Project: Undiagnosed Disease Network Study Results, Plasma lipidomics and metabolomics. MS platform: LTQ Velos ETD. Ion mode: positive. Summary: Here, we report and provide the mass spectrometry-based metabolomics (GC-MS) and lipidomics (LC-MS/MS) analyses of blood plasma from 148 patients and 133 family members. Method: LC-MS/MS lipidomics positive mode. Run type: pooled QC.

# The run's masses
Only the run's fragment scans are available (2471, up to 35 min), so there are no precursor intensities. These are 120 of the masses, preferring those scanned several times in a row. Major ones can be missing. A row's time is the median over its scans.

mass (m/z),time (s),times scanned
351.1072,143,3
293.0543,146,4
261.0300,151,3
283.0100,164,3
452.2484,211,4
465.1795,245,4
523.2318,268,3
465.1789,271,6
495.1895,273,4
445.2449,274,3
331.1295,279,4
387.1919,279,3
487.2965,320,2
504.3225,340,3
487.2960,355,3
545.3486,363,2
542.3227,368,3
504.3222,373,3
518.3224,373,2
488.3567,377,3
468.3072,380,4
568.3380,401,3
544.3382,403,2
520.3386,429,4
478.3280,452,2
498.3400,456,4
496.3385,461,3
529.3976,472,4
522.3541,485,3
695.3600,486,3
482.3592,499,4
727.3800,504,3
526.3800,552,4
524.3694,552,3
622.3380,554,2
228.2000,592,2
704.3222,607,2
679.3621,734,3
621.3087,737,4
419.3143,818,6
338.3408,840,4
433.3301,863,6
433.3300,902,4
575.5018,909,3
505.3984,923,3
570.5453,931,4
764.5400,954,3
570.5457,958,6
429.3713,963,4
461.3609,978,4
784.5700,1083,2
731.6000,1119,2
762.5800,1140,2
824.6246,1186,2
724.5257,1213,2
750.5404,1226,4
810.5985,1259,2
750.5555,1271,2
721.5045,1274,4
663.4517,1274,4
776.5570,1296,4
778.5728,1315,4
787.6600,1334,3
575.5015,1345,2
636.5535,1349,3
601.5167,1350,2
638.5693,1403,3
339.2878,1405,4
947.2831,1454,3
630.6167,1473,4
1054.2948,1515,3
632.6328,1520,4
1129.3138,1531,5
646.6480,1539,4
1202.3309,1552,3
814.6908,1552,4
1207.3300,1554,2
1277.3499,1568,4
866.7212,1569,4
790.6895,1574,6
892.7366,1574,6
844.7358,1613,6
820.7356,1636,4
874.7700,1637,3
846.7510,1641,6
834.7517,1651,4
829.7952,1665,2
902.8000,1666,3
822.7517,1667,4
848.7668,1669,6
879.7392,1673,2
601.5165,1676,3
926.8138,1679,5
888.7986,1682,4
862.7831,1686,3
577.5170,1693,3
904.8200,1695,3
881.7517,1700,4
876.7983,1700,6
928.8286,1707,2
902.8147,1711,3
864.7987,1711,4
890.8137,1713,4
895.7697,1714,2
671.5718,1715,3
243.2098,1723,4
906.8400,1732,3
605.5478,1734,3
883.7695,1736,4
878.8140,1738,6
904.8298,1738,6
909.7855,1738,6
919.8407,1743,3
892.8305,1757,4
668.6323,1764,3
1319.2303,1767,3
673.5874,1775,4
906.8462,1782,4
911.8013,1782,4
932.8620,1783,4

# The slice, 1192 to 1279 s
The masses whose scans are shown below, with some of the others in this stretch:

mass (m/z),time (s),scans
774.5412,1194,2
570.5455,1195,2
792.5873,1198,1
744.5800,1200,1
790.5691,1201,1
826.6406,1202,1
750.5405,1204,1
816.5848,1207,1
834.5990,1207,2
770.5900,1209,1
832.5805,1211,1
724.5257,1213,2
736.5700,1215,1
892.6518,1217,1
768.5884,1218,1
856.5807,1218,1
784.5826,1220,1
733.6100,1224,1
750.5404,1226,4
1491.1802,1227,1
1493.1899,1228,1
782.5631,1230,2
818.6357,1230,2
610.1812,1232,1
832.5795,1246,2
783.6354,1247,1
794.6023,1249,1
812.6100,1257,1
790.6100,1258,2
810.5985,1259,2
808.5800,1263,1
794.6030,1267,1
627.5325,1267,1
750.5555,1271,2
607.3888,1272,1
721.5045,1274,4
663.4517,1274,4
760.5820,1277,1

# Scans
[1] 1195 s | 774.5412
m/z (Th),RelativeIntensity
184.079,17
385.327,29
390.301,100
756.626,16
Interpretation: Tentative composition C45H77NO7P+. This scan alone may not settle the call. (p = 0.75)

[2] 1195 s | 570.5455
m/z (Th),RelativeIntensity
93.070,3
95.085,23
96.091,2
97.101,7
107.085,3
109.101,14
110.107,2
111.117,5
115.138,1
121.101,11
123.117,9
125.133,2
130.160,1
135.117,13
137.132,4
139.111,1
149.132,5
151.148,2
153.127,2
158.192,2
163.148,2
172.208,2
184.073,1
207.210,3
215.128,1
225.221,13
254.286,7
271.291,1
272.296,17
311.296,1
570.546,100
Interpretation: Low-mass fragments fit 135.117 C10H15+, 123.117 C9H15+, 121.101 C9H13+, 109.101 C8H13+, 95.085 C7H11+. Formula: undetermined. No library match.

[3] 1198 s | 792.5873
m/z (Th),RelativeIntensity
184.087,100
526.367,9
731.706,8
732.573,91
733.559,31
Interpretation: A weak lead: PC 38:4, C46H84NO8P, [M+H-H2O]+.

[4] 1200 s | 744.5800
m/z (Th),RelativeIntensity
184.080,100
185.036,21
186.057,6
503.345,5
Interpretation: Tentative composition C42H81NO7P+. What was isolated is the M+2 isotope of that ion.

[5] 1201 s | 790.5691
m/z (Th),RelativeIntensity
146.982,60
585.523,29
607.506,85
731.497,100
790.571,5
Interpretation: Mass differences fit C3H9N to 731.497. Fragments: 731.497 C41H73NaO7P+, 585.523 C39H69O3+, 146.982 C2H5NaO4P+. C44H82NNaO7P+; most likely C44H82NO7P as [M+Na]+. No structure assigned. (p = 0.75) Class: Glycerophospholipids.

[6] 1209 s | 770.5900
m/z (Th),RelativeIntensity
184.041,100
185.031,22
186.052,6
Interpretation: Tentative composition C47H80NO7+. This scan alone may not settle the call.

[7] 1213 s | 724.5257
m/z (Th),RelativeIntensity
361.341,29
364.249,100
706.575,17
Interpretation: Ion formula C41H75NO7P+; adduct and structure open. (p = 0.98) Class: Glycerophospholipids. This scan alone may not settle the call.

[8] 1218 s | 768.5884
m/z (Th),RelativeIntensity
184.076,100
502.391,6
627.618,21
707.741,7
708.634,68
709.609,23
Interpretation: Tentative composition C44H83NO7P+.

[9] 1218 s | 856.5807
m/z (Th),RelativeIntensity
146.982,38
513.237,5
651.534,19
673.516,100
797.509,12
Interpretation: Mass differences fit C3H9N to 797.509. A weak lead: PC 40:6, C48H84NO8P, [M+Na]+. (p = 0.61)

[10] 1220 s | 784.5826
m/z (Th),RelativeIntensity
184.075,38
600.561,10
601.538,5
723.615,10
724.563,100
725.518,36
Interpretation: Mass differences fit C2H4O2 to 724.563. C44H83NO8P+; most likely C44H82NO8P as [M+H]+. No structure assigned. (p = 0.85) Class: Glycerophospholipids. This scan alone may not settle the call.

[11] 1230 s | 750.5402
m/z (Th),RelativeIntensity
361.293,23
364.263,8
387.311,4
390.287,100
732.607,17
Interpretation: Tentative composition C43H77NO7P+. (p = 0.74) Class: Glycerophospholipids. This scan alone may not settle the call.

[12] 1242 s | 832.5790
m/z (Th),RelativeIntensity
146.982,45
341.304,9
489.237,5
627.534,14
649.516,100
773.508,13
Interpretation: Mass differences fit C3H9N to 773.508. A weak lead: PC 38:4, C46H84NO8P, [M+Na]+. (p = 0.50)

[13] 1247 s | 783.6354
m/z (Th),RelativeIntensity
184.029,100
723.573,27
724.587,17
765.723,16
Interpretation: Tentative composition C45H88N2O6P+. This scan alone may not settle the call.

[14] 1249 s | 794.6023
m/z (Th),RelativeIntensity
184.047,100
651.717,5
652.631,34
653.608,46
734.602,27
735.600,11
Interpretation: Tentative composition C46H85NO7P+.

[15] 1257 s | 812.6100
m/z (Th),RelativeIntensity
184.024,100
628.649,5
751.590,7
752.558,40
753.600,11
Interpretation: A weak lead: PC 36:0, C44H88NO8P, [M+Na]+. This scan alone may not settle the call. (p = 0.50)

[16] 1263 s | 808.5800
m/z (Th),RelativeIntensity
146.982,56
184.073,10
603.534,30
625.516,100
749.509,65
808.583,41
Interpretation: Mass differences fit C3H9N to 749.509. Ion formula C44H84NNaO8P+; adduct and structure open. (p = 0.95) Class: Glycerophospholipids.

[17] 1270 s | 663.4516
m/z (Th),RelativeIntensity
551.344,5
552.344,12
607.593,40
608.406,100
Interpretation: Ion formula C42H64O4P+; adduct and structure open. This scan alone may not settle the call. Some main peaks are unassigned, so the spectrum may be mixed.

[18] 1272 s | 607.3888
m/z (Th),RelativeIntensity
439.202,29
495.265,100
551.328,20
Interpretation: Mass differences fit C4H8 to 551.328. C38H56O4P+; most likely C38H55O4P as [M+H]+. No structure assigned. (p = 0.88). Class: Organic phosphoric acids and derivatives.
Possible structures for C38H55O4P [M+H]+ (probability):
- CC(C)(C)c1ccc(OP(=O)(Oc2ccc(C(C)(C)C)cc2C(C)(C)C)Oc2ccc(C(C)(C)C)cc2C(C)(C)C)cc1 (in silico) 0.16
- (2-tert-butylphenyl) bis(2,4-ditert-butylphenyl) phosphate, CC(C)(C)c1ccc(OP(=O)(Oc2ccccc2C(C)(C)C)Oc2ccc(C(C)(C)C)cc2C(C)(C)C)c(C(C)(C)C)c1 0.04
- not listed 0.80

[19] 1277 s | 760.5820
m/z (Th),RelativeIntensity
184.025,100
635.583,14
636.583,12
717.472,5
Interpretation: Ion formula C42H83NO8P+; adduct and structure open. This scan alone may not settle the call.

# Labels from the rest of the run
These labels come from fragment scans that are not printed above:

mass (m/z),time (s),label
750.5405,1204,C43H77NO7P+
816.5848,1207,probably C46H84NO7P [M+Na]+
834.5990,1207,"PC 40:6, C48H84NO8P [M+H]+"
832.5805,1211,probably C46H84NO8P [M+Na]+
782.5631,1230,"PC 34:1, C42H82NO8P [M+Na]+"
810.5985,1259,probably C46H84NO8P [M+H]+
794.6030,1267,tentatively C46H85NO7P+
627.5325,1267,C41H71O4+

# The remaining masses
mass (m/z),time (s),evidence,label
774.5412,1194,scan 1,tentatively C45H77NO7P+
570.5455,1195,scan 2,unknown
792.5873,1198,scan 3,"tentatively PC 38:4, C46H84NO8P [M+H-H2O]+"
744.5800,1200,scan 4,perhaps an isotope peak of C42H81NO7P+
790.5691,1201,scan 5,probably C44H82NO7P [M+Na]+
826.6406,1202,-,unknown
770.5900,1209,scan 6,tentatively C47H80NO7+
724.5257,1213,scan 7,probably C41H75NO7P+
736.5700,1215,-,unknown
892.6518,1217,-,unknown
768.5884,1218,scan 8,tentatively C44H83NO7P+
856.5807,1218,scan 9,"tentatively PC 40:6, C48H84NO8P [M+Na]+"
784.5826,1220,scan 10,probably C44H82NO8P [M+H]+
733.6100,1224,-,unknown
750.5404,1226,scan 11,tentatively C43H77NO7P+
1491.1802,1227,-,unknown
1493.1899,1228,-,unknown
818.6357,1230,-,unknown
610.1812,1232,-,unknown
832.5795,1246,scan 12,"tentatively PC 38:4, C46H84NO8P [M+Na]+"
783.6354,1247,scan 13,tentatively C45H88N2O6P+
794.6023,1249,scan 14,tentatively C46H85NO7P+
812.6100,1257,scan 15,"tentatively PC 36:0, C44H88NO8P [M+Na]+"
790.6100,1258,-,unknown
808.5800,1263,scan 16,C44H84NNaO8P+
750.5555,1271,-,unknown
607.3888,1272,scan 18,probably C38H55O4P [M+H]+
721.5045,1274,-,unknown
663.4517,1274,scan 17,probably C42H64O4P+ (the spectrum may be mixed)
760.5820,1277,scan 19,probably C42H83NO8P+